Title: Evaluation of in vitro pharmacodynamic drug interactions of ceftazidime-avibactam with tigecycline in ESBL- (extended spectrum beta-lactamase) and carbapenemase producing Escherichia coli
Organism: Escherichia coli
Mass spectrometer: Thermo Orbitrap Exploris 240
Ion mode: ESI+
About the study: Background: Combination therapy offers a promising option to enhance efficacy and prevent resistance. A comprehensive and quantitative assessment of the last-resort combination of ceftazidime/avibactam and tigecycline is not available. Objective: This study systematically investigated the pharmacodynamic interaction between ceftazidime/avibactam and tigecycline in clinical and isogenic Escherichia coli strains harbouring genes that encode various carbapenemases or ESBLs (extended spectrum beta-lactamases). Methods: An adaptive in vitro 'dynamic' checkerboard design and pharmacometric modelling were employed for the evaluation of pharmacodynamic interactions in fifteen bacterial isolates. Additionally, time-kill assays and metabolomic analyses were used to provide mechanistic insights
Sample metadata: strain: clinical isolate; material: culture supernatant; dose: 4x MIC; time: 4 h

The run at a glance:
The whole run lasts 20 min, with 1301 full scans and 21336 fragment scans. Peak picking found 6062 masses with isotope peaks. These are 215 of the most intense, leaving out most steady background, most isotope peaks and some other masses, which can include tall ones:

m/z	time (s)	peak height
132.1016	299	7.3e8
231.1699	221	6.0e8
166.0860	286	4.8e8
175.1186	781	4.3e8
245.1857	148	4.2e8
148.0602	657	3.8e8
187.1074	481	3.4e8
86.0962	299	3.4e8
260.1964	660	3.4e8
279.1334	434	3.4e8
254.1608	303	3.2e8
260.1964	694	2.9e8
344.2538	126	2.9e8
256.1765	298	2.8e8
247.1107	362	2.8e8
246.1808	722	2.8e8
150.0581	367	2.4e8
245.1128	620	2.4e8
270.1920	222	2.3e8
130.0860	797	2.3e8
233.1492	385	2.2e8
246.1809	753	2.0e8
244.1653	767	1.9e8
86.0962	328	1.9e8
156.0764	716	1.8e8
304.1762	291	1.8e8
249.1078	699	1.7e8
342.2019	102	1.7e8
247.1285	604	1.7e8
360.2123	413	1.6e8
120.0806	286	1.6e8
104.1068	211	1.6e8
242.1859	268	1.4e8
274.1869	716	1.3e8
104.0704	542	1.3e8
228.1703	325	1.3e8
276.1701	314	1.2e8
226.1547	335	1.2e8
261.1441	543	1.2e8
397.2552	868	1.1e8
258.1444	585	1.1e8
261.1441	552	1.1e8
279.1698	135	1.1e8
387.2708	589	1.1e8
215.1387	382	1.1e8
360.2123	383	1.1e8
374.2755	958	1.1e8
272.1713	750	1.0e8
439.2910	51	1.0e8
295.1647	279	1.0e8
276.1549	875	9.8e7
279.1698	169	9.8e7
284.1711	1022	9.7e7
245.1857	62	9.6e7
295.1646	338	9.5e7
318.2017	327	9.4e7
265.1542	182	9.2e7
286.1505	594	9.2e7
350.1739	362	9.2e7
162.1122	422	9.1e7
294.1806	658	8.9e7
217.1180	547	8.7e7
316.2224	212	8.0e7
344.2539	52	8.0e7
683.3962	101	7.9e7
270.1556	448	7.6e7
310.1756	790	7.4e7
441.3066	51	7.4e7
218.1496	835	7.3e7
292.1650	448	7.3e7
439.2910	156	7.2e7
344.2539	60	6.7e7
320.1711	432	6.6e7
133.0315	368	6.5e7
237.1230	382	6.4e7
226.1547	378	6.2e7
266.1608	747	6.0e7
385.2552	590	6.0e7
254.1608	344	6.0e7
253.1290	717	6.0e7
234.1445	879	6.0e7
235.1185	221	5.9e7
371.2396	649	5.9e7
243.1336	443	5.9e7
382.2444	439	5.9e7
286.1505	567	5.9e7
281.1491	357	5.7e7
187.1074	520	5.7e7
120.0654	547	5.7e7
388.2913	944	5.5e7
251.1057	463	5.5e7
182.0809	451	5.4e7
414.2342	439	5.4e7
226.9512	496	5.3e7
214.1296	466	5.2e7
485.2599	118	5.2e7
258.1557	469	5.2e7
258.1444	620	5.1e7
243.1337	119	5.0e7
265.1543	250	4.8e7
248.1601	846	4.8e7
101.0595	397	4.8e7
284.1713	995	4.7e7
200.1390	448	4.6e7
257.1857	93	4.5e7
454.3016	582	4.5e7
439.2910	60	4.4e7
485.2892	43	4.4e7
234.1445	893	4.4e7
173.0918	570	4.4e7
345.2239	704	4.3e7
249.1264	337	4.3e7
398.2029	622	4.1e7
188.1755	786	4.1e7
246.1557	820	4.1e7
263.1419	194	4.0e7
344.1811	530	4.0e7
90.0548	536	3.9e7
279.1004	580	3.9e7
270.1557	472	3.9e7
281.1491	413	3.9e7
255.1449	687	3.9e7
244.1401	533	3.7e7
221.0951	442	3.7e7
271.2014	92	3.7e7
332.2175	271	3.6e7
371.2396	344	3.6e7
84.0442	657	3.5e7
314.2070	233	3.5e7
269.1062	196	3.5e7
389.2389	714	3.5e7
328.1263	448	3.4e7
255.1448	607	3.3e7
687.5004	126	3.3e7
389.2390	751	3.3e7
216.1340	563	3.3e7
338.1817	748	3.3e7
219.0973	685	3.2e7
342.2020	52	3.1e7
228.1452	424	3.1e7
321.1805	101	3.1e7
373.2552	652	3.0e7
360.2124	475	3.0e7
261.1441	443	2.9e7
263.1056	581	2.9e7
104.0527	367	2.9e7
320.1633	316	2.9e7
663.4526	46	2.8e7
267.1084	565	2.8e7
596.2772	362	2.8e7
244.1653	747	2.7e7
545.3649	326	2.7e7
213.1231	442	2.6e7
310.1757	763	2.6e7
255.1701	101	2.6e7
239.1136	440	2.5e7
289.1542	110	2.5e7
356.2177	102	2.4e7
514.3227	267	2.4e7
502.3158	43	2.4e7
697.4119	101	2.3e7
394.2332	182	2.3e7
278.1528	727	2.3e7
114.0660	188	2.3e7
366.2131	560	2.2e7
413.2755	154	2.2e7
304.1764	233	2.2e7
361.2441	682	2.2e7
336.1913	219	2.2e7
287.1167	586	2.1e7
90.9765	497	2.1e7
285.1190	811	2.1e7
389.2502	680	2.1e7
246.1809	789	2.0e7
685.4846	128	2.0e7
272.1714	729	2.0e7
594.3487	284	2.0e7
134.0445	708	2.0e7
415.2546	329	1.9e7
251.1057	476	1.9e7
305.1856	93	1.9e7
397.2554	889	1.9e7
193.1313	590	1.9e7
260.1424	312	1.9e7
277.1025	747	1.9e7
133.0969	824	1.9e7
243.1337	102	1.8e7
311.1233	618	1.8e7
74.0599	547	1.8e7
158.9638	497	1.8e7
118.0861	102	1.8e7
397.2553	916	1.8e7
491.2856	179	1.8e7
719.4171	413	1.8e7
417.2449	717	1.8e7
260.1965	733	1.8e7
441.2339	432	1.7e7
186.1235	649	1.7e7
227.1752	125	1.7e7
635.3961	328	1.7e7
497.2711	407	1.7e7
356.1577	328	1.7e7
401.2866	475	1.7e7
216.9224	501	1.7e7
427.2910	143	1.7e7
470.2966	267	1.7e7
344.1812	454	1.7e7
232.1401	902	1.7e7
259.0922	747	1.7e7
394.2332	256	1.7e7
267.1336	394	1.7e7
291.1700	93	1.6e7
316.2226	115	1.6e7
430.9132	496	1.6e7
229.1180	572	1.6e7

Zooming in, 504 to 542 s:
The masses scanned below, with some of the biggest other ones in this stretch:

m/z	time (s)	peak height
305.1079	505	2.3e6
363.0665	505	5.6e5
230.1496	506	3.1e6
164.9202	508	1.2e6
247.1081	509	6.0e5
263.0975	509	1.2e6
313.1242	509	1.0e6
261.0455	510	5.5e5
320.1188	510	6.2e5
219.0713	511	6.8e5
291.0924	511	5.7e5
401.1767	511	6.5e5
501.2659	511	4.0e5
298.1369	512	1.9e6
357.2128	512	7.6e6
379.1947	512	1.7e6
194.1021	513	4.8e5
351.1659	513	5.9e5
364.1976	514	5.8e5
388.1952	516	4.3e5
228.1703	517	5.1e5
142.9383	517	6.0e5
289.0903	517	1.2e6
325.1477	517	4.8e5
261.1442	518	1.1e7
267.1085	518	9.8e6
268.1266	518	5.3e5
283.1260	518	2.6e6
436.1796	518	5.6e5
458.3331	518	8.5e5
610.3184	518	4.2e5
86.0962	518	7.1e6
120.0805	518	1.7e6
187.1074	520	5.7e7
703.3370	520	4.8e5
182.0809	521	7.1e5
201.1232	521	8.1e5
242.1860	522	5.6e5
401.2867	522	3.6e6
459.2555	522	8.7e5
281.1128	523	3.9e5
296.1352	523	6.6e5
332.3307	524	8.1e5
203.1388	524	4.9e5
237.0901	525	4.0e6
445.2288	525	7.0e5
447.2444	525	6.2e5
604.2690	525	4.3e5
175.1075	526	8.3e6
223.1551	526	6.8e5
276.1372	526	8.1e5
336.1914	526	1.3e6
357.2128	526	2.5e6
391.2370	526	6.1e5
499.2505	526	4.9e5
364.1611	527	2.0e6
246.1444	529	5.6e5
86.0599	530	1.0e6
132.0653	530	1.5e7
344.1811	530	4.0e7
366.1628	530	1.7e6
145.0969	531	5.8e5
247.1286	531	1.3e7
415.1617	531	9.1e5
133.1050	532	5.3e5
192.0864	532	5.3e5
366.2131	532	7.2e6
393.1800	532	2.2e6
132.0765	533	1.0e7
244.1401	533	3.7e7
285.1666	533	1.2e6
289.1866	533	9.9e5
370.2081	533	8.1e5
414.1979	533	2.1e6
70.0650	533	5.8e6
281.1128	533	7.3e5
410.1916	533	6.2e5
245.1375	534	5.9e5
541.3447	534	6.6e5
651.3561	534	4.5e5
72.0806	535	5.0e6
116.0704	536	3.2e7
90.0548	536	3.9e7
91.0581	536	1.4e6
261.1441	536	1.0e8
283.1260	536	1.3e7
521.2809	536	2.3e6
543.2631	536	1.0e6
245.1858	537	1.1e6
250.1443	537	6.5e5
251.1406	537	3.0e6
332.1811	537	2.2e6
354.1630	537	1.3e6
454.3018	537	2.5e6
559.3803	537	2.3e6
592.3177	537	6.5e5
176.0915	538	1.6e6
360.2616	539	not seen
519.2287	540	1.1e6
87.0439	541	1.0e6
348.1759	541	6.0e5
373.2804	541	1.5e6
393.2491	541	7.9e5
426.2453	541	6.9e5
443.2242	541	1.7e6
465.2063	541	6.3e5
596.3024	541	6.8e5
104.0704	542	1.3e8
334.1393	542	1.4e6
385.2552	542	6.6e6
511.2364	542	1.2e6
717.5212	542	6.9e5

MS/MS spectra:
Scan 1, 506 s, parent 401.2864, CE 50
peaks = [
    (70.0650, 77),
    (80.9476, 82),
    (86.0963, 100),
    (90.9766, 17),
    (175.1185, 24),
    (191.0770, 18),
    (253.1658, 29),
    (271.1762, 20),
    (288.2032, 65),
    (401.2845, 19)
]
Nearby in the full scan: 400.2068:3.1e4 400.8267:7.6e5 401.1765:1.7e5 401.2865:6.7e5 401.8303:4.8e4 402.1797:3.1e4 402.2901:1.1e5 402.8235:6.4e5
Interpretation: [M+H]+ of C18H36N6O4: isoleucylleucylarginine, CCC(C)C(N)C(=O)NC(CC(C)C)C(=O)NC(CCCN=C(N)N)C(=O)O, or an isomer much like it. Estimated probability 0.92. Likely class: Polypeptides.
Annotated peaks:
  m/z 70.0650 C4H8N+
  m/z 86.0963 C5H12N+
  m/z 175.1185 C6H15N4O2+
  m/z 191.0770 C5H11N4O4+
  m/z 253.1658 C12H21N4O2+
  m/z 271.1762 C12H23N4O3+
  m/z 288.2032 C12H26N5O3+
  m/z 401.2845 C18H37N6O4+ (precursor)

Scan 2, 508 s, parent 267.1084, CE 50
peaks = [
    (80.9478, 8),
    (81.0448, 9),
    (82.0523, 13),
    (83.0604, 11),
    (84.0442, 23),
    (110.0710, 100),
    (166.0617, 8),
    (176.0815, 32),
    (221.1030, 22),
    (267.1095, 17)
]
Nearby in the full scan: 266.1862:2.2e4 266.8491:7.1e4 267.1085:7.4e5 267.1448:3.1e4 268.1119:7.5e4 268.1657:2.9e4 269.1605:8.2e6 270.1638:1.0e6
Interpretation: Tentatively O=C1CCC(C(=O)NC(Cc2cnc[nH]2)C(=O)O)N1 or a related isomer (C11H14N4O4, [M+H]+). Estimated probability 0.52. Likely class: Carboxylic acids and derivatives.
Annotated peaks:
  m/z 81.0448 C4H5N2+
  m/z 83.0604 C4H7N2+
  m/z 84.0442 C4H6NO+
  m/z 110.0710 C5H8N3+
  m/z 166.0617 C7H8N3O2+
  m/z 176.0815 C9H10N3O+ (C2H5NO3 lost)
  m/z 221.1030 C10H13N4O2+ (CH2O2 lost)
  m/z 267.1095 C11H15N4O4+ (precursor)
Chance of each structure for C11H14N4O4 [M+H]+:
  O=C1CCC(C(=O)NC(Cc2cnc[nH]2)C(=O)O)N1 36%
  not listed 64%

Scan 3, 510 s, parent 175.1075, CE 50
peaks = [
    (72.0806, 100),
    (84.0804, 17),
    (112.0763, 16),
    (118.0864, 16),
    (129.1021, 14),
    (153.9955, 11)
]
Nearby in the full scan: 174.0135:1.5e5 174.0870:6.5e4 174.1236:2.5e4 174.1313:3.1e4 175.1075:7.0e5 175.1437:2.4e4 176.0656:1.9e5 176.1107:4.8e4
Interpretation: Tentatively Gly-Val, CC(C)C(NC(=O)CN)C(=O)O or a related isomer (C7H14N2O3, [M+H]+). Estimated probability 0.56. Likely class: Carboxylic acids and derivatives.
Annotated peaks:
  m/z 72.0806 C4H10N+
  m/z 84.0804 C5H10N+ (C2H5NO3 lost)
  m/z 112.0763 C6H10NO+ (CH5NO2 lost)
  m/z 118.0864 C5H12NO2+ (C2H3NO lost)
  m/z 129.1021 C6H13N2O+ (CH2O2 lost)

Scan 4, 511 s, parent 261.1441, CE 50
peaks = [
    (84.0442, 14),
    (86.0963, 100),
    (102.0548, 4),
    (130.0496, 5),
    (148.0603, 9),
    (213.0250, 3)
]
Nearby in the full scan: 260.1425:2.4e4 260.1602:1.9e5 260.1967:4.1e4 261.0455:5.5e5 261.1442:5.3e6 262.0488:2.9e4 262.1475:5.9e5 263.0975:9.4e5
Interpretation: Likely Leu-Glu, CC(C)CC(N)C(=O)NC(CCC(=O)O)C(=O)O or a close isomer (C11H20N2O5, [M+H]+). Estimated probability 0.88. Likely class: Carboxylic acids and derivatives.
Annotated peaks:
  m/z 84.0442 C4H6NO+
  m/z 86.0963 C5H12N+
  m/z 130.0496 C5H8NO3+
  m/z 148.0603 C5H10NO4+

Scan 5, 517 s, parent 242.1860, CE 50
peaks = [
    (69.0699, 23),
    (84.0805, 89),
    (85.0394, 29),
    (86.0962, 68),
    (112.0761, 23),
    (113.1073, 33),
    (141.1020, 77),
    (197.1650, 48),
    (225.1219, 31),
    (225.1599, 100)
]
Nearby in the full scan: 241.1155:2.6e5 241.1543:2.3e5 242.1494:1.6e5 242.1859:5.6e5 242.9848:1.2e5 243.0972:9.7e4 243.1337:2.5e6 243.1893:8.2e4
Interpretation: Ion C12H24N3O2+, likely [M+H]+ of C12H23N3O2; structure open. Estimated probability 0.73.
Annotated peaks:
  m/z 69.0699 C5H9+
  m/z 84.0805 C5H10N+
  m/z 85.0394 C3H5N2O+
  m/z 86.0962 C5H12N+
  m/z 112.0761 C6H10NO+
  m/z 113.1073 C6H13N2+
  m/z 141.1020 C7H13N2O+
  m/z 197.1650 C11H21N2O+ (CH3NO lost)
  m/z 225.1599 C12H21N2O2+ (NH3 lost)
Chance of each structure for C12H23N3O2 [M+H]+:
  3-(4-aminobutyl)-6-(2-methylpropyl)piperazine-2,5-dione, CC(C)CC1NC(=O)C(CCCCN)NC1=O 34%
  3-(4-aminobutyl)-6-[(2S)-butan-2-yl]piperazine-2,5-dione, CCC(C)C1NC(=O)C(CCCCN)NC1=O (in silico) 12%
  not listed 54%

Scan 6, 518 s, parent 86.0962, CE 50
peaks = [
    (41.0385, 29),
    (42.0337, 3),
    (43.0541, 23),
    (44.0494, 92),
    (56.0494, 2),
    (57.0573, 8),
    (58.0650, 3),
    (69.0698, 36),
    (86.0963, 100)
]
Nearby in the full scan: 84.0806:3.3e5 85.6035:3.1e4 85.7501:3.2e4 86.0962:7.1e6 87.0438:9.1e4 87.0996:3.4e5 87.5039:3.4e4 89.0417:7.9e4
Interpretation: Composition C5H12N+; not identified further. Estimated probability 1.00.
Annotated peaks:
  m/z 41.0385 C3H5+ (C2H7N lost)
  m/z 43.0541 C3H7+ (C2H5N lost)
  m/z 44.0494 C2H6N+ (C3H6 lost)
  m/z 69.0698 C5H9+ (NH3 lost)
  m/z 86.0963 C5H12N+ (precursor)

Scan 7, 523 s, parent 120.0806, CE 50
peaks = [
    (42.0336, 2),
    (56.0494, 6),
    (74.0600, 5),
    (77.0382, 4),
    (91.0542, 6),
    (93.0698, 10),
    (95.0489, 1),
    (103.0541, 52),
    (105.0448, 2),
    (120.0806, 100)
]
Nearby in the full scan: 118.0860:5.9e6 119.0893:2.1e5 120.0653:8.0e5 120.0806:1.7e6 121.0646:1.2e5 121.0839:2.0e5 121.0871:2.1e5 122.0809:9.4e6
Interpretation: Composition C8H10N+; not identified further. May be an in-source fragment. Estimated probability 1.00.
Annotated peaks:
  m/z 56.0494 C3H6N+ (C5H4 lost)
  m/z 77.0382 C6H5+ (C2H5N lost)
  m/z 91.0542 C7H7+ (CH3N lost)
  m/z 93.0698 C7H9+ (HCN lost)
  m/z 103.0541 C8H7+ (NH3 lost)
  m/z 120.0806 C8H10N+ (precursor)

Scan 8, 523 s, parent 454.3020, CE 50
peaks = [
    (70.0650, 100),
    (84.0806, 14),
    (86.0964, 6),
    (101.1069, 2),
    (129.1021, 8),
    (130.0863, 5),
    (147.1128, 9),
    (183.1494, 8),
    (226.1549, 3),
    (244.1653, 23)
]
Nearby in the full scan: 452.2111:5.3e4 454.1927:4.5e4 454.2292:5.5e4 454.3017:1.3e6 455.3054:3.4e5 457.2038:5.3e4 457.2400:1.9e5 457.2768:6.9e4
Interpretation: Composition C22H40N5O5+; not identified further. Estimated probability 1.00. Likely class: Polypeptides.
Annotated peaks:
  m/z 70.0650 C4H8N+
  m/z 84.0806 C5H10N+
  m/z 86.0964 C5H12N+
  m/z 129.1021 C6H13N2O+
  m/z 130.0863 C6H12NO2+
  m/z 147.1128 C6H15N2O2+
  m/z 183.1494 C10H19N2O+
  m/z 244.1653 C11H22N3O3+

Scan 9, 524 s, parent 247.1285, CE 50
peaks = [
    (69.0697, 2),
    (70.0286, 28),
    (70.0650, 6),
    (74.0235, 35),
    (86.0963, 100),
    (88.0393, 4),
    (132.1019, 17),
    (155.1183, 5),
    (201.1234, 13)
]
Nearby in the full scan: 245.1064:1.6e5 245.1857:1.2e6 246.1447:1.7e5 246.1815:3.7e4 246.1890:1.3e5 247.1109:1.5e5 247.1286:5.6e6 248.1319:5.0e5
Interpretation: Composition C10H19N2O5+; not identified further. Estimated probability 1.00.
Annotated peaks:
  m/z 70.0286 C3H4NO+
  m/z 70.0650 C4H8N+
  m/z 74.0235 C2H4NO2+
  m/z 86.0963 C5H12N+
  m/z 132.1019 C6H14NO2+
  m/z 155.1183 C8H15N2O+ (C2H4O4 lost)
  m/z 201.1234 C9H17N2O3+ (CH2O2 lost)

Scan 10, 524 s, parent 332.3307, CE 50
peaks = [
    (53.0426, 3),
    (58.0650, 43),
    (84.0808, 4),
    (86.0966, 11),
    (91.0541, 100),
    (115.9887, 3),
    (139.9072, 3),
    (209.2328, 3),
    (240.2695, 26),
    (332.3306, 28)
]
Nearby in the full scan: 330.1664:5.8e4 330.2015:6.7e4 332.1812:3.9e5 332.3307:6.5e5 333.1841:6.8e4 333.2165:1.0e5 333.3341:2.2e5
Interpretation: Composition C23H42N+; not identified further. Estimated probability 1.00. Likely class: Benzene and substituted derivatives.
Annotated peaks:
  m/z 58.0650 C3H8N+
  m/z 86.0966 C5H12N+
  m/z 91.0541 C7H7+
  m/z 332.3306 C23H42N+ (precursor)

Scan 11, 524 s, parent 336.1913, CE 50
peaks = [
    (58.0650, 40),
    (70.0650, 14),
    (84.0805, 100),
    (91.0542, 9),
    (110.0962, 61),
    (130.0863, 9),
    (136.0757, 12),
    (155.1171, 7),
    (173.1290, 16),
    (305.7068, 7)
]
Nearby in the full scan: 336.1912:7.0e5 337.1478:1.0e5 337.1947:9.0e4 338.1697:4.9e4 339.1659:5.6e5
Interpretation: Ion C17H26N3O4+, likely [M+H]+ of C17H25N3O4; structure open. Estimated probability 0.97. Likely class: Carboxylic acids and derivatives.
Annotated peaks:
  m/z 58.0650 C3H8N+
  m/z 70.0650 C4H8N+
  m/z 84.0805 C5H10N+
  m/z 91.0542 C7H7+
  m/z 110.0962 C7H12N+
  m/z 130.0863 C6H12NO2+
  m/z 136.0757 C8H10NO+
  m/z 155.1171 C8H15N2O+
  m/z 173.1290 C8H17N2O2+
Chance of each structure for C17H25N3O4 [M+H]+:
  NCCCN1CCCC1C(=O)NC(Cc1ccc(O)cc1)C(=O)O (in silico) 12%
  not listed 88%

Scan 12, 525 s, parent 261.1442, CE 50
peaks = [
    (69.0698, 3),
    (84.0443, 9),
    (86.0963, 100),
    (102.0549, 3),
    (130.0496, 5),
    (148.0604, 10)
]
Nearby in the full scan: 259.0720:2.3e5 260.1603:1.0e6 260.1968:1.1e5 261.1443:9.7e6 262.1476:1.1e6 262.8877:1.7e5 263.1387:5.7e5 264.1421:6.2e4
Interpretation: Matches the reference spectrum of Leu-Glu. Formula C11H20N2O5, ion [M+H]+, structure CC(C)CC(N)C(=O)NC(CCC(=O)O)C(=O)O. Alternative with the same formula: Isoleucylglutamate (CCC(C)C(N)C(=O)NC(CCC(=O)O)C(=O)O). Class: Organic acids and derivatives > Carboxylic acids and derivatives.
Annotated peaks:
  m/z 69.0698 C5H9+
  m/z 84.0443 C4H6NO+
  m/z 86.0963 C5H12N+
  m/z 102.0549 C4H8NO2+
  m/z 130.0496 C5H8NO3+
  m/z 148.0604 C5H10NO4+

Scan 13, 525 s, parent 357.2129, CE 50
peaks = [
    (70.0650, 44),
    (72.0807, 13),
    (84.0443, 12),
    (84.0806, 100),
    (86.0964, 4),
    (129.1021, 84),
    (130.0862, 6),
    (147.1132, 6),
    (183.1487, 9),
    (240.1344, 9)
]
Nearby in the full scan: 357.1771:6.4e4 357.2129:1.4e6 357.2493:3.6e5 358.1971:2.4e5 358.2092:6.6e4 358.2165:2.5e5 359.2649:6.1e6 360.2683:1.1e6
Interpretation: Composition C16H29N4O5+; not identified further. Estimated probability 0.99.
Annotated peaks:
  m/z 70.0650 C4H8N+
  m/z 72.0807 C4H10N+
  m/z 84.0443 C4H6NO+
  m/z 84.0806 C5H10N+
  m/z 86.0964 C5H12N+
  m/z 129.1021 C6H13N2O+
  m/z 130.0862 C6H12NO2+
  m/z 147.1132 C6H15N2O2+
  m/z 183.1487 C10H19N2O+
  m/z 240.1344 C11H18N3O3+

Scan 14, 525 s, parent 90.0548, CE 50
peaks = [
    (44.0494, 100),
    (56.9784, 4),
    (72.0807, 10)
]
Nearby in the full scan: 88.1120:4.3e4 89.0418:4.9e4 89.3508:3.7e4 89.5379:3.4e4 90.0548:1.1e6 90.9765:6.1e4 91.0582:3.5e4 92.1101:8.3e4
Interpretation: Composition C3H8NO2+; not identified further. May be an in-source fragment. Estimated probability 1.00.
Annotated peaks:
  m/z 44.0494 C2H6N+ (CH2O2 lost)

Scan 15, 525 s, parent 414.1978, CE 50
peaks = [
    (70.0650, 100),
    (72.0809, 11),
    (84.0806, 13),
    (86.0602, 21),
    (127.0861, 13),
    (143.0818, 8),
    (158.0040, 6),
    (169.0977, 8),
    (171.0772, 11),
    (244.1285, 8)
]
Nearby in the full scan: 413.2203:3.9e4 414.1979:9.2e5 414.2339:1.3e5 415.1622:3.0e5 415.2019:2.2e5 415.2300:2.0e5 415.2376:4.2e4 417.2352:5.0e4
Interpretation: Ion C17H28N5O7+, likely [M+H]+ of C17H27N5O7; structure open. Estimated probability 0.96. Likely class: Polypeptides.
Annotated peaks:
  m/z 70.0650 C4H8N+
  m/z 72.0809 C4H10N+
  m/z 84.0806 C5H10N+
  m/z 86.0602 C4H8NO+
  m/z 127.0861 C6H11N2O+
  m/z 143.0818 C6H11N2O2+
  m/z 169.0977 C8H13N2O2+
  m/z 171.0772 C7H11N2O3+
  m/z 244.1285 C10H18N3O4+

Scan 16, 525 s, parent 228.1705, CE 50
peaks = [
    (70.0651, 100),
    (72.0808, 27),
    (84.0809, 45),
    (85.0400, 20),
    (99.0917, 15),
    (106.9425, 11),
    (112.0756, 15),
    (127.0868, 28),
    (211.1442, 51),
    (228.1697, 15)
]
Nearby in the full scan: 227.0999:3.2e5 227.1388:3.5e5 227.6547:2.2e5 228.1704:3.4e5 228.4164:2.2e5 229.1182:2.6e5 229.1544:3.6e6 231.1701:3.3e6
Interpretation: Composition C11H22N3O2+; not identified further. Estimated probability 0.99.
Annotated peaks:
  m/z 70.0651 C4H8N+
  m/z 72.0808 C4H10N+
  m/z 84.0809 C5H10N+
  m/z 85.0400 C3H5N2O+
  m/z 99.0917 C5H11N2+
  m/z 112.0756 C6H10NO+
  m/z 127.0868 C6H11N2O+
  m/z 211.1442 C11H19N2O2+ (NH3 lost)
  m/z 228.1697 C11H22N3O2+ (precursor)
Chance of each structure for C11H21N3O2 [M+H]+:
  CC(C)CC1NC(=O)C(CCCN)NC1=O (in silico) 7%
  3-(4-aminobutyl)-6-propan-2-ylpiperazine-2,5-dione, CC(C)C1NC(=O)C(CCCCN)NC1=O (in silico) 4%
  not listed 89%

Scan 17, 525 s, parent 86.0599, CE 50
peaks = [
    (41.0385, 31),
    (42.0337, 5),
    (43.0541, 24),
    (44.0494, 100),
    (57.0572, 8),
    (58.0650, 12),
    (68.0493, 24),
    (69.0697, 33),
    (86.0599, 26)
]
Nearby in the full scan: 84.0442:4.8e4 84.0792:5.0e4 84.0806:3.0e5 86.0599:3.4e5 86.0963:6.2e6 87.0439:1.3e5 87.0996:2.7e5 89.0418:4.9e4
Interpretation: Ion C4H8NO+, likely [M+H]+ of C4H7NO; structure open. Estimated probability 0.91.
Annotated peaks:
  m/z 41.0385 C3H5+ (CH3NO lost)
  m/z 42.0337 C2H4N+ (C2H4O lost)
  m/z 43.0541 C3H7+ (HNCO lost)
  m/z 44.0494 C2H6N+ (C2H2O lost)
  m/z 58.0650 C3H8N+ (CO lost)
  m/z 68.0493 C4H6N+ (H2O lost)
  m/z 86.0599 C4H8NO+ (precursor)
Chance of each structure for C4H7NO [M+H]+:
  pyrrolidin-3-one, O=C1CCNC1 10%
  2-methylazetidin-3-one, CC1NCC1=O 3%
  not listed 87%

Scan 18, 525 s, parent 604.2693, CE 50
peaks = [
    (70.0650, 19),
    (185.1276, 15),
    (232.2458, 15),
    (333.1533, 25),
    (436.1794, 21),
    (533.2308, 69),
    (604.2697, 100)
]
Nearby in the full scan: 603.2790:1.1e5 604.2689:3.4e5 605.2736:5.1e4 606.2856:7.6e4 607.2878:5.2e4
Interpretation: Ion C25H39N7NaO9+, likely [M+Na]+ of C25H39N7O9; structure open. Estimated probability 0.95. Likely class: Polypeptides.
Annotated peaks:
  m/z 70.0650 C4H8N+
  m/z 185.1276 C9H17N2O2+
  m/z 533.2308 C22H34N6NaO8+ (C3H5NO lost)
  m/z 604.2697 C25H39N7NaO9+ (precursor)

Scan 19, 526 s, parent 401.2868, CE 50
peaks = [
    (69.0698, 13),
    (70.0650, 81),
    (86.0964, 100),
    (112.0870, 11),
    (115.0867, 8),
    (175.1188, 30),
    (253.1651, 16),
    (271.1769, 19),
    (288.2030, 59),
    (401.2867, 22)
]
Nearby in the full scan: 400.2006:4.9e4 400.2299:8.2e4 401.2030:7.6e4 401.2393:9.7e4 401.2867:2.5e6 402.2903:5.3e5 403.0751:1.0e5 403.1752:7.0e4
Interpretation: [M+H]+ of C18H36N6O4: isoleucylleucylarginine, CCC(C)C(N)C(=O)NC(CC(C)C)C(=O)NC(CCCN=C(N)N)C(=O)O, or an isomer much like it. Estimated probability 0.94. Likely class: Polypeptides.
Annotated peaks:
  m/z 69.0698 C5H9+
  m/z 70.0650 C4H8N+
  m/z 86.0964 C5H12N+
  m/z 112.0870 C5H10N3+
  m/z 115.0867 C5H11N2O+
  m/z 175.1188 C6H15N4O2+
  m/z 253.1651 C12H21N4O2+
  m/z 271.1769 C12H23N4O3+
  m/z 288.2030 C12H26N5O3+
  m/z 401.2867 C18H37N6O4+ (precursor)

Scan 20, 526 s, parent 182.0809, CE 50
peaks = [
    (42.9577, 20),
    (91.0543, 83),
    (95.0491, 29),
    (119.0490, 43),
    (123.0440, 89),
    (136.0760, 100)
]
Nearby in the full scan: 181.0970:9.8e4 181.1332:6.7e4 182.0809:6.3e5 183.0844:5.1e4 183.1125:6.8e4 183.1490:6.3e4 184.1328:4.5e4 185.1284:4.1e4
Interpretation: Level 2: Tyrosine | C9H11NO3 | [M+H]+ | C(N)(Cc1ccc(O)cc1)C(=O)O. Class: Carboxylic acids and derivatives.
Annotated peaks:
  m/z 91.0543 C7H7+ benzyl/tropylium
  m/z 95.0491 C6H7O+ (*c1ccc(O)cc1)
  m/z 119.0490 C8H7O+ (CH5NO2 lost)
  m/z 123.0440 C7H7O2+ (C2H5NO lost)
  m/z 136.0760 C8H10NO+ tyrosine immonium

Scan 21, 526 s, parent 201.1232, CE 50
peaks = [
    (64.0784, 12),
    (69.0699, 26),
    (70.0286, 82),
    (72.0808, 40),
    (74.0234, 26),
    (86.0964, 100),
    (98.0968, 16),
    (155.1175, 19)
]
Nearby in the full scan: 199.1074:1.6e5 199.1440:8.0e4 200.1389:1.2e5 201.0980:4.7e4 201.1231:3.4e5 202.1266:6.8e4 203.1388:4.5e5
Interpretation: Composition C9H17N2O3+; not identified further. Estimated probability 1.00. Likely class: Carboxylic acids and derivatives. May be an in-source fragment.
Annotated peaks:
  m/z 69.0699 C5H9+
  m/z 70.0286 C3H4NO+
  m/z 72.0808 C4H10N+
  m/z 74.0234 C2H4NO2+
  m/z 86.0964 C5H12N+
  m/z 98.0968 C6H12N+
  m/z 155.1175 C8H15N2O+ (CH2O2 lost)

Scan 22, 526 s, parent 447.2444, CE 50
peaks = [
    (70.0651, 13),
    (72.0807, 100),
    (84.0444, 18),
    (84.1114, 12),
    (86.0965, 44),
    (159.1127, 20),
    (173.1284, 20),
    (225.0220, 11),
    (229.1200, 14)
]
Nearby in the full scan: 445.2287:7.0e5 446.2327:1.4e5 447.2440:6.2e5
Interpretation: Ion C19H35N4O8+, likely [M+H]+ of C19H34N4O8; structure open. Estimated probability 0.98. Likely class: Polypeptides.
Annotated peaks:
  m/z 70.0651 C4H8N+
  m/z 72.0807 C4H10N+
  m/z 84.0444 C4H6NO+
  m/z 86.0965 C5H12N+
  m/z 159.1127 C7H15N2O2+
  m/z 173.1284 C8H17N2O2+
  m/z 229.1200 C13H15N3O+•
Chance of each structure for C19H34N4O8 [M+H]+:
  CC(C)CC(N)C(=O)NC(CO)C(=O)NC(C(=O)NC(CCC(=O)O)C(=O)O)C(C)C (in silico) 10%
  not listed 90%

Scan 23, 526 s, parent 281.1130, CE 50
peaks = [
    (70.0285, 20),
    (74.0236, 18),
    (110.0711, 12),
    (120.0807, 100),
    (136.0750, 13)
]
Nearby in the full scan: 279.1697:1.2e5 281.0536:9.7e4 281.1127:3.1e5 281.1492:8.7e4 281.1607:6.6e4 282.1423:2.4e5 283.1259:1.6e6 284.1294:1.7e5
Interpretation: Ion C13H17N2O5+, likely [M+H]+ of C13H16N2O5; structure open. Estimated probability 0.98.
Annotated peaks:
  m/z 70.0285 C3H4NO+
  m/z 74.0236 C2H4NO2+
  m/z 120.0807 C8H10N+
  m/z 136.0750 C8H10NO+
Chance of each structure for C13H16N2O5 [M+H]+:
  H-phe-asp-oh, NC(Cc1ccccc1)C(=O)NC(CC(=O)O)C(=O)O 13%
  beta-aspartyl-phenylalanine, NC(CC(=O)NC(Cc1ccccc1)C(=O)O)C(=O)O 12%
  Asp-Phe, NC(CC(=O)O)C(=O)NC(Cc1ccccc1)C(=O)O 10%
  not listed 65%

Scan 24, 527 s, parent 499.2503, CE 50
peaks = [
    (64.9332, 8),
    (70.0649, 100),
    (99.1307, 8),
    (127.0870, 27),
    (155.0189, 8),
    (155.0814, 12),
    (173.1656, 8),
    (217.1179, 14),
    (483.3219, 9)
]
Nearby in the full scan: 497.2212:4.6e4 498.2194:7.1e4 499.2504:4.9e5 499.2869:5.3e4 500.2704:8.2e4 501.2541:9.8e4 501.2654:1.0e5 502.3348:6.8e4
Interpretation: Ion C21H35N6O8+, likely [M+H]+ of C21H34N6O8; structure open. Estimated probability 0.96. Likely class: Polypeptides.
Annotated peaks:
  m/z 70.0649 C4H8N+
  m/z 127.0870 C6H11N2O+
  m/z 155.0814 C7H11N2O2+
  m/z 173.1656 C9H21N2O+
  m/z 217.1179 C9H17N2O4+

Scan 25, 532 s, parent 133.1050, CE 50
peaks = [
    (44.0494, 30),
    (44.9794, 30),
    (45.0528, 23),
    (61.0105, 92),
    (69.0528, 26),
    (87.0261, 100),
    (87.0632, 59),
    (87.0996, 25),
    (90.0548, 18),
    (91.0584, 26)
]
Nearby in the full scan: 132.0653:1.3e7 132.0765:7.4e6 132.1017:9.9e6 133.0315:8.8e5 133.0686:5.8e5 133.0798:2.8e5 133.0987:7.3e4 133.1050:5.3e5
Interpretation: Composition C6H14NO2+; not identified further. The selected precursor is its M+1 isotope peak. The spectrum may be mixed.

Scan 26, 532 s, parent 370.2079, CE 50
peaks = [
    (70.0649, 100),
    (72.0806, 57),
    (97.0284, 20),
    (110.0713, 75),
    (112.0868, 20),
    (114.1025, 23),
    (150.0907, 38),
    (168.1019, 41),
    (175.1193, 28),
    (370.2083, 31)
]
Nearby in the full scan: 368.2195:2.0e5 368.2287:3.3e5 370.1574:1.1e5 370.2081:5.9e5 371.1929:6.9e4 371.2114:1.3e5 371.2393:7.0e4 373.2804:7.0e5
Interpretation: Tentative composition C16H28N5O5+. Estimated probability 0.61.
Annotated peaks:
  m/z 70.0649 C4H8N+
  m/z 72.0806 C4H10N+
  m/z 97.0284 C5H5O2+
  m/z 110.0713 C5H8N3+
  m/z 112.0868 C5H10N3+
  m/z 114.1025 C5H12N3+
  m/z 150.0907 C9H12NO+
  m/z 168.1019 C9H14NO2+
  m/z 175.1193 C6H15N4O2+
  m/z 370.2083 C16H28N5O5+ (precursor)

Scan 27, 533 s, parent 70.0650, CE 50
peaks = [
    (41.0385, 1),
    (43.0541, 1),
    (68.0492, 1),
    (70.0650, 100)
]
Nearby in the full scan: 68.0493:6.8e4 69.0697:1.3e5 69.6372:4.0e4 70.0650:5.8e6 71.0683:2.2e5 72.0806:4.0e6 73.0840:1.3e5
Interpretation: Composition C4H8N+; not identified further. May be an in-source fragment. Estimated probability 0.99.
Annotated peaks:
  m/z 41.0385 C3H5+ (CH3N lost)
  m/z 43.0541 C3H7+ (HCN lost)
  m/z 70.0650 C4H8N+ (precursor)

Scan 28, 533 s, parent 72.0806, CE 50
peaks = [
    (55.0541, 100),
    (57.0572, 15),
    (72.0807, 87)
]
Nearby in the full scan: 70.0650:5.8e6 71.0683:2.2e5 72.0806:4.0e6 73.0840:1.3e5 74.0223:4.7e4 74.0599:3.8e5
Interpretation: Composition C4H10N+; not identified further. May be an in-source fragment. Estimated probability 1.00.
Annotated peaks:
  m/z 55.0541 C4H7+ (NH3 lost)
  m/z 72.0807 C4H10N+ (precursor)

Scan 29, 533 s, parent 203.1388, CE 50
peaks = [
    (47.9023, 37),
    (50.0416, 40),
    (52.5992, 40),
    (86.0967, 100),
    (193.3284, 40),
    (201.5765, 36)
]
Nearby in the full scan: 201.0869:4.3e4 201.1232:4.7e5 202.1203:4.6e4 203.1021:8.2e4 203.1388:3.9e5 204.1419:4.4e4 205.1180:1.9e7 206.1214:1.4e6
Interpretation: Ion C9H19N2O3+, likely [M+H]+ of C9H18N2O3; structure open. Much of the strong signal is not assigned to this ion.

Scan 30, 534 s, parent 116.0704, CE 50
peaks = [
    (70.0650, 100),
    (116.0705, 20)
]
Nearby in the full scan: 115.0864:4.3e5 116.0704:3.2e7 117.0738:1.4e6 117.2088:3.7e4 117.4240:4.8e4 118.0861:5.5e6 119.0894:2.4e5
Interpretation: Ion C5H10NO2+, likely [M+H]+ of C5H9NO2; structure open. Estimated probability 0.81. Likely class: Carboxylic acids and derivatives. This scan alone may not settle the call.
Annotated peaks:
  m/z 70.0650 C4H8N+ (CH2O2 lost)
  m/z 116.0705 C5H10NO2+ (precursor)
Chance of each structure for C5H9NO2 [M+H]+:
  Proline, O=C(O)C1CCCN1 33%
  not listed 67%

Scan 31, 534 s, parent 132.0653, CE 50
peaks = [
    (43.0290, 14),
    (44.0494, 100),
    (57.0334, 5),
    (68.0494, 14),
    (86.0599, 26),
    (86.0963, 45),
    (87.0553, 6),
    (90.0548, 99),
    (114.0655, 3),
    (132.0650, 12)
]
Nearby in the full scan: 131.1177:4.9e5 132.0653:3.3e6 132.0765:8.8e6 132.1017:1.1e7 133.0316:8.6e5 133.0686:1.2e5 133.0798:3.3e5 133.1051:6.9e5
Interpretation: [M+H]+ of C5H9NO3; best candidate, uncertain: 4-hydroxyproline, O=C(O)C1CC(O)CN1. Estimated probability 0.52. Likely class: Carboxylic acids and derivatives. This scan alone may not settle the call. The spectrum may be mixed.
Annotated peaks:
  m/z 44.0494 C2H6N+ (C3H4O3 lost)
  m/z 57.0334 C3H5O+ (C2H5NO2 lost)
  m/z 68.0494 C4H6N+ (CH2O2 + H2O lost)
  m/z 86.0599 C4H8NO+ (CH2O2 lost)
  m/z 90.0548 C3H8NO2+ (C2H2O lost)
  m/z 132.0650 C5H10NO3+ (precursor)
Chance of each structure for C5H9NO3 [M+H]+:
  4-hydroxyproline, O=C(O)C1CC(O)CN1 52%
  not listed 48%

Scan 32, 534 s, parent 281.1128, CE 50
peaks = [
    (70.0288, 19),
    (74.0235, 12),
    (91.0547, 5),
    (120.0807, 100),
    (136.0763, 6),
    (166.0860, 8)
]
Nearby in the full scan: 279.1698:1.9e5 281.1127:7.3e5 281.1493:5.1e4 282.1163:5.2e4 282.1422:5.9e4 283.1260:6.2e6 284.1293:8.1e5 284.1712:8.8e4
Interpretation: Ion C13H17N2O5+, likely [M+H]+ of C13H16N2O5; structure open. Estimated probability 1.00.
Annotated peaks:
  m/z 70.0288 C3H4NO+
  m/z 74.0235 C2H4NO2+
  m/z 91.0547 C7H7+
  m/z 120.0807 C8H10N+
  m/z 136.0763 C8H10NO+
  m/z 166.0860 C9H12NO2+
Chance of each structure for C13H16N2O5 [M+H]+:
  beta-aspartyl-phenylalanine, NC(CC(=O)NC(Cc1ccccc1)C(=O)O)C(=O)O 12%
  Asp-Phe, NC(CC(=O)O)C(=O)NC(Cc1ccccc1)C(=O)O 9%
  not listed 79%

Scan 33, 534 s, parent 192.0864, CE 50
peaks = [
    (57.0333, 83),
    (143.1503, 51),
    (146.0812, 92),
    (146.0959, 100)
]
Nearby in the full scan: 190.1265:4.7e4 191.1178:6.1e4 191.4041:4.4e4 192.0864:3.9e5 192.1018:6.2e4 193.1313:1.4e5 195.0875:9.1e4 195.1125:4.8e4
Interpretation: Ion C7H14NO5+, likely [M+H]+ of C7H13NO5; structure open. Estimated probability 0.73.
Annotated peaks:
  m/z 57.0333 C3H5O+
  m/z 146.0812 C6H12NO3+ (CH2O2 lost)
Chance of each structure for C7H13NO5 [M+H]+:
  O=C(O)C1NC(CO)CC(O)C1O (in silico) 7%
  2-[carboxymethyl(2-hydroxypropyl)amino]acetic acid, CC(O)CN(CC(=O)O)CC(=O)O 3%
  not listed 90%

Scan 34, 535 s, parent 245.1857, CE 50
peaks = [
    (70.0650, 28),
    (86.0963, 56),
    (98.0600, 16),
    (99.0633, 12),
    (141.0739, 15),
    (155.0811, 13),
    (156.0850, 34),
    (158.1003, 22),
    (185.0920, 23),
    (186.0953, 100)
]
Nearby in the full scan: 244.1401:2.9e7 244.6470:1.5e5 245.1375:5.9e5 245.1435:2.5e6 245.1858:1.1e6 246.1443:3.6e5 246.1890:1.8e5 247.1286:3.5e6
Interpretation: Ion C12H25N2O3+, likely [M+H]+ of C12H24N2O3; structure open. Much of the strong signal is not assigned to this ion. The spectrum may be mixed.

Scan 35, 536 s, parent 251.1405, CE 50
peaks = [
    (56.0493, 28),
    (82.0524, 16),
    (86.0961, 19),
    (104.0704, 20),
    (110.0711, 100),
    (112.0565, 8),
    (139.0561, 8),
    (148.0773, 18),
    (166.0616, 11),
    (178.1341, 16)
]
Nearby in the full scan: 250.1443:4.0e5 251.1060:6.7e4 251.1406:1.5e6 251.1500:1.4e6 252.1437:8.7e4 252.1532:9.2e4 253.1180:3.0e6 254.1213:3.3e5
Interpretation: Fragments with one fitting formula: 104.0704 C4H10NO2+, 86.0961 C5H12N+, 56.0493 C3H6N+.

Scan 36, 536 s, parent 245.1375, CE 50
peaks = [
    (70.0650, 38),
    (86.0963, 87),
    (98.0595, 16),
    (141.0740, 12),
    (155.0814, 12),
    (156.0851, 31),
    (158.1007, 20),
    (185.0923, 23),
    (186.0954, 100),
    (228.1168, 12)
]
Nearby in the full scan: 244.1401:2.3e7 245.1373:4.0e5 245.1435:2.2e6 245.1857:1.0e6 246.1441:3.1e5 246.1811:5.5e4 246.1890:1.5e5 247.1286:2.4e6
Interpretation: Probably not a sample metabolite as such: magnesium adduct ion, MgC12H19N3O+. Estimated probability 0.66. The spectrum may be mixed.

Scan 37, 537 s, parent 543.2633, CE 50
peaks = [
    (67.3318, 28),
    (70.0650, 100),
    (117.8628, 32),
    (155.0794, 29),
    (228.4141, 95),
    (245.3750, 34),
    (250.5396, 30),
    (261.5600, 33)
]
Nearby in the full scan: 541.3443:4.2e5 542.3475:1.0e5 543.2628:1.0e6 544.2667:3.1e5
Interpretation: This mass peaks at the same time as that of scan 12, and the two masses fit one molecule, C11H20N2O5, as [M+H]+ there and [2M+Na]+ here. So this ion is probably C22H40N4NaO10+.

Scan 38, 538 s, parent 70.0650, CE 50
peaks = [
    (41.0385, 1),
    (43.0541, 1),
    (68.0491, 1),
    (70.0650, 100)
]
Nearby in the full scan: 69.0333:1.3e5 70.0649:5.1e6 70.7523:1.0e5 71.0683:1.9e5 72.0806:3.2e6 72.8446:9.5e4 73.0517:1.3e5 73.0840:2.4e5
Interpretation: Composition C4H8N+; not identified further. May be an in-source fragment. Estimated probability 0.99.
Annotated peaks:
  m/z 41.0385 C3H5+ (CH3N lost)
  m/z 43.0541 C3H7+ (HCN lost)
  m/z 70.0650 C4H8N+ (precursor)

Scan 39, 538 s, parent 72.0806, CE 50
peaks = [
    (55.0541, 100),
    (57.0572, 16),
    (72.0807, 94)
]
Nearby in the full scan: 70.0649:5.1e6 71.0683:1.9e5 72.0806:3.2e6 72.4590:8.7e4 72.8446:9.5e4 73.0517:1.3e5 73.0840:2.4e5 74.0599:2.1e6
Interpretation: Composition C4H10N+; not identified further. May be an in-source fragment. Estimated probability 1.00.
Annotated peaks:
  m/z 55.0541 C4H7+ (NH3 lost)
  m/z 72.0807 C4H10N+ (precursor)

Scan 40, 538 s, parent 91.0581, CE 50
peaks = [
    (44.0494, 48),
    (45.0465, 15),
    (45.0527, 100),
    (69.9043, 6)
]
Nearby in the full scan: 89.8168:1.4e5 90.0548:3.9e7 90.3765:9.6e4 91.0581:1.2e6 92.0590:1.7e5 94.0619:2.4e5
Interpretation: Composition C3H8NO2+; not identified further. The selected precursor is its M+1 isotope peak.

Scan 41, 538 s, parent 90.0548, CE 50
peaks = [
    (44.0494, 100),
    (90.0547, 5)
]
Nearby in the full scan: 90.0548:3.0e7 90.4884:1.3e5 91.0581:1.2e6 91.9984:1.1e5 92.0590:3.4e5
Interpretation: Ion C3H8NO2+, likely [M+H]+ of C3H7NO2; structure open. Estimated probability 0.92. Likely class: Carboxylic acids and derivatives. This scan alone may not settle the call.
Annotated peaks:
  m/z 44.0494 C2H6N+ (CH2O2 lost)
  m/z 90.0547 C3H8NO2+ (precursor)
Chance of each structure for C3H7NO2 [M+H]+:
  Alanine, CC(N)C(=O)O 46%
  Sarcosine, CNCC(=O)O 12%
  not listed 42%

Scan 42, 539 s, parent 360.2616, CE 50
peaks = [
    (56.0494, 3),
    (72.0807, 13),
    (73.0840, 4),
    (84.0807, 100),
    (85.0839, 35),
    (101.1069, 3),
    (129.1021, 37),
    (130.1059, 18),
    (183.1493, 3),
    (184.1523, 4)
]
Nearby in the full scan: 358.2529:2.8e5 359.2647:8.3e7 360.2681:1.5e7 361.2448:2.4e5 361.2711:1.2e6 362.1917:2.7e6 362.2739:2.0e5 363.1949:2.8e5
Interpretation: Fragments with one fitting formula: 129.1021 C6H13N2O+, 84.0807 C5H10N+, 72.0807 C4H10N+.

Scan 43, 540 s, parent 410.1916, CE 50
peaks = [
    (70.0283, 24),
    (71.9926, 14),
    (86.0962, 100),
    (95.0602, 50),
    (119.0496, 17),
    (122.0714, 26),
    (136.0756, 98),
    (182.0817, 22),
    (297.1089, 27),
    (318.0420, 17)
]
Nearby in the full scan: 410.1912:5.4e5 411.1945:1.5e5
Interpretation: Ion C19H28N3O7+, likely [M+H]+ of C19H27N3O7; structure open. Estimated probability 0.94. Likely class: Polypeptides.
Annotated peaks:
  m/z 70.0283 C3H4NO+
  m/z 86.0962 C5H12N+
  m/z 95.0602 C5H7N2+
  m/z 119.0496 C8H7O+
  m/z 122.0714 C6H8N3+
  m/z 136.0756 C8H10NO+
  m/z 182.0817 C9H12NO3+

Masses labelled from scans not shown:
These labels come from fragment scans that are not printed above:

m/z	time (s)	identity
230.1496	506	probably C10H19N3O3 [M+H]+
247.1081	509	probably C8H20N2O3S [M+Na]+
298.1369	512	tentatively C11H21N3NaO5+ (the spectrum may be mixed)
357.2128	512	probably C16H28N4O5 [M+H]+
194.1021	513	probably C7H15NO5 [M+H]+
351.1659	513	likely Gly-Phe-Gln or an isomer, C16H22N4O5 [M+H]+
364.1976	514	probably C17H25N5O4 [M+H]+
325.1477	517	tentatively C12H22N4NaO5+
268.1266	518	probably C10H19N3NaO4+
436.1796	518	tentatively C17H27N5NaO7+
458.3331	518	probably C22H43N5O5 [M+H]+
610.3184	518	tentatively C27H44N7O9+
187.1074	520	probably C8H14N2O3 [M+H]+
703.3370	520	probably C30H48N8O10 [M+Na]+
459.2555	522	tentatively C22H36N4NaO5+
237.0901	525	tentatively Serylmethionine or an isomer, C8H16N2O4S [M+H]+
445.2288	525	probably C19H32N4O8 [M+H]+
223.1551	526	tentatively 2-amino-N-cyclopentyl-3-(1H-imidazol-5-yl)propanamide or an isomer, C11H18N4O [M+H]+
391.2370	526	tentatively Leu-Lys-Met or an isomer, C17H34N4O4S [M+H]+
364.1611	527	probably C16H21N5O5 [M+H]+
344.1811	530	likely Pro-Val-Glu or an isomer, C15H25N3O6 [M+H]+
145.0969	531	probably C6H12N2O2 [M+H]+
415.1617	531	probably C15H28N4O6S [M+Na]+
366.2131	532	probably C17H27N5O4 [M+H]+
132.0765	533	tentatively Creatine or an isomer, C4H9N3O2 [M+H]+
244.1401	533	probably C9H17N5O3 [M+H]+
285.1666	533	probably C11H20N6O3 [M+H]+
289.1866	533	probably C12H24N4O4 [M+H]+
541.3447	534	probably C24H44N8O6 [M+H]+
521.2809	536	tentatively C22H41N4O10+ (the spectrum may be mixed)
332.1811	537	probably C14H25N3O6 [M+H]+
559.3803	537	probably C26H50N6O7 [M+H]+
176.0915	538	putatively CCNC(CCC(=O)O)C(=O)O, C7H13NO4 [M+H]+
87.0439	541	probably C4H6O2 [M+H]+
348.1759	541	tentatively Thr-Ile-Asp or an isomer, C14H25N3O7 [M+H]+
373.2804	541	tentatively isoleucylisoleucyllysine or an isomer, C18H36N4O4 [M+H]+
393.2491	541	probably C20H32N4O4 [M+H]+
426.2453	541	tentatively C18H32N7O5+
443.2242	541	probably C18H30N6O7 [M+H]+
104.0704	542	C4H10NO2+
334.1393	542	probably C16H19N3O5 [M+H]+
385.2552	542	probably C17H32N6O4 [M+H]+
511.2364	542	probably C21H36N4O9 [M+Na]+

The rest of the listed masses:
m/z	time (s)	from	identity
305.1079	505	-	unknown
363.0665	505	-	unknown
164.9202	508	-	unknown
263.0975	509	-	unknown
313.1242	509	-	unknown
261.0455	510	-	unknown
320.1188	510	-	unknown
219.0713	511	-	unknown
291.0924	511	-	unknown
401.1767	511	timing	probably [M+2Na-H]+ of the molecule that gives 357.2128 (C16H28N4O5)
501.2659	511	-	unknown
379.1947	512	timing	probably [M+Na]+ of the molecule that gives 357.2128 (C16H28N4O5)
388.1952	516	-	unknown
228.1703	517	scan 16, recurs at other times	C11H22N3O2+ (perhaps background, or a peak's tail)
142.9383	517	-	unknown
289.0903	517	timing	probably [M+Na]+ of the molecule that gives 267.1085 (tentatively O=C1CCC(C(=O)NC(Cc2cnc[nH]2)C(=O)O)N1 or an isomer)
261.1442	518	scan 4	likely Leu-Glu or an isomer, C11H20N2O5 [M+H]+
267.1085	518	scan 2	tentatively O=C1CCC(C(=O)NC(Cc2cnc[nH]2)C(=O)O)N1 or an isomer, C11H14N4O4 [M+H]+
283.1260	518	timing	probably [M+Na]+ of the molecule that gives 261.1442 (likely Leu-Glu or an isomer)
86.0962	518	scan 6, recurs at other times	C5H12N+ (perhaps background, or a peak's tail)
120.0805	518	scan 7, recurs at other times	C8H10N+ (perhaps background, or a peak's tail)
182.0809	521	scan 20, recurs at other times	putatively Tyrosine, C9H11NO3 [M+H]+ (perhaps background, or a peak's tail)
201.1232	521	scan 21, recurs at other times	C9H17N2O3+ (perhaps background, or a peak's tail)
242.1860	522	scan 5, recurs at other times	probably C12H23N3O2 [M+H]+ (perhaps background, or a peak's tail)
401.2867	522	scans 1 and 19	isoleucylleucylarginine or an isomer, C18H36N6O4 [M+H]+
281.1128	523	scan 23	probably C13H16N2O5 [M+H]+
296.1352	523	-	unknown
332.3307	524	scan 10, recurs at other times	C23H42N+ (perhaps background, or a peak's tail)
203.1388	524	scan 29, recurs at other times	probably C9H18N2O3 [M+H]+ (the spectrum may be mixed) (perhaps background, or a peak's tail)
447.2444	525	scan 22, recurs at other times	probably C19H34N4O8 [M+H]+ (perhaps background, or a peak's tail)
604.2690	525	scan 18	probably C25H39N7O9 [M+Na]+
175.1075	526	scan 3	tentatively Gly-Val or an isomer, C7H14N2O3 [M+H]+
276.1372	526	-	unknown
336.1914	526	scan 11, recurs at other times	probably C17H25N3O4 [M+H]+ (perhaps background, or a peak's tail)
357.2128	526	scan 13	C16H29N4O5+
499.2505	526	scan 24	probably C21H34N6O8 [M+H]+
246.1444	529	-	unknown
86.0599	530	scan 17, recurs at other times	probably C4H7NO [M+H]+ (perhaps background, or a peak's tail)
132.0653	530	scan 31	tentatively 4-hydroxyproline, C5H9NO3 [M+H]+ (the spectrum may be mixed)
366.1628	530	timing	probably [M+Na]+ of the molecule that gives 344.1811 (likely Pro-Val-Glu or an isomer)
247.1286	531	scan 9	C10H19N2O5+
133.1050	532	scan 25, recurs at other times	perhaps an isotope peak of C6H14NO2+ (perhaps background, or a peak's tail)
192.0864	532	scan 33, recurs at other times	probably C7H13NO5 [M+H]+ (perhaps background, or a peak's tail)
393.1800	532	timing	probably [M+H]+ of the molecule that gives 415.1617 (C15H28N4O6S)
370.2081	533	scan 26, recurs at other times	tentatively C16H28N5O5+ (perhaps background, or a peak's tail)
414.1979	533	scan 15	probably C17H27N5O7 [M+H]+
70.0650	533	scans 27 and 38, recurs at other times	C4H8N+ (perhaps background, or a peak's tail)
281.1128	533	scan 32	probably C13H16N2O5 [M+H]+
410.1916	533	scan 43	probably C19H27N3O7 [M+H]+
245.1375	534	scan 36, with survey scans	probably an isotope peak of 244.1401
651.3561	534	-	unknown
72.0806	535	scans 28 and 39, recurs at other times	C4H10N+ (perhaps background, or a peak's tail)
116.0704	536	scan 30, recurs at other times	probably C5H9NO2 [M+H]+ (perhaps background, or a peak's tail)
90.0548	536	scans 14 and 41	probably C3H7NO2 [M+H]+
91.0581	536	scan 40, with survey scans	probably an isotope peak of 90.0548
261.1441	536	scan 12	putatively Leu-Glu or an isomer, C11H20N2O5 [M+H]+
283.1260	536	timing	probably [M+Na]+ of the molecule that gives 261.1441 (putatively Leu-Glu or an isomer)
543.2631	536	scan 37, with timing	probably [2M+Na]+ of the molecule that gives 261.1441 (putatively Leu-Glu or an isomer)
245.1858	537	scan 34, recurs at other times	probably C12H24N2O3 [M+H]+ (the spectrum may be mixed) (perhaps background, or a peak's tail)
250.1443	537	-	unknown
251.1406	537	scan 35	unknown
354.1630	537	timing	probably [M+Na]+ of the molecule that gives 332.1811 (C14H25N3O6)
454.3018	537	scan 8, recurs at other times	C22H40N5O5+ (perhaps background, or a peak's tail)
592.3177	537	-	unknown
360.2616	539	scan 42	unknown
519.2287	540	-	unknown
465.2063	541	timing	probably [M+Na]+ of the molecule that gives 443.2242 (C18H30N6O7)
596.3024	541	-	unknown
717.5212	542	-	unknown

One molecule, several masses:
- At 512 s, 3 masses probably come from one molecule, C16H28N4O5: 357.2128 [M+H]+, 379.1947 [M+Na]+ and 401.1767 [M+2Na-H]+.
- At 518 s, 2 masses probably come from one molecule, likely Leu-Glu or an isomer (C11H20N2O5): 261.1442 [M+H]+ and 283.1260 [M+Na]+.
- At 518 s, 2 masses probably come from one molecule, tentatively O=C1CCC(C(=O)NC(Cc2cnc[nH]2)C(=O)O)N1 or an isomer (C11H14N4O4): 267.1085 [M+H]+ and 289.0903 [M+Na]+.
- At 530 s, 2 masses probably come from one molecule, likely Pro-Val-Glu or an isomer (C15H25N3O6): 344.1811 [M+H]+ and 366.1628 [M+Na]+.
- At 531 s, 2 masses probably come from one molecule, C15H28N4O6S: 415.1617 [M+Na]+ and 393.1800 [M+H]+.
- At 536 s, 3 masses probably come from one molecule, putatively Leu-Glu or an isomer (C11H20N2O5): 261.1441 [M+H]+, 283.1260 [M+Na]+ and 543.2631 [2M+Na]+.
- At 537 s, 2 masses probably come from one molecule, C14H25N3O6: 332.1811 [M+H]+ and 354.1630 [M+Na]+.
- At 541 s, 2 masses probably come from one molecule, C18H30N6O7: 443.2242 [M+H]+ and 465.2063 [M+Na]+.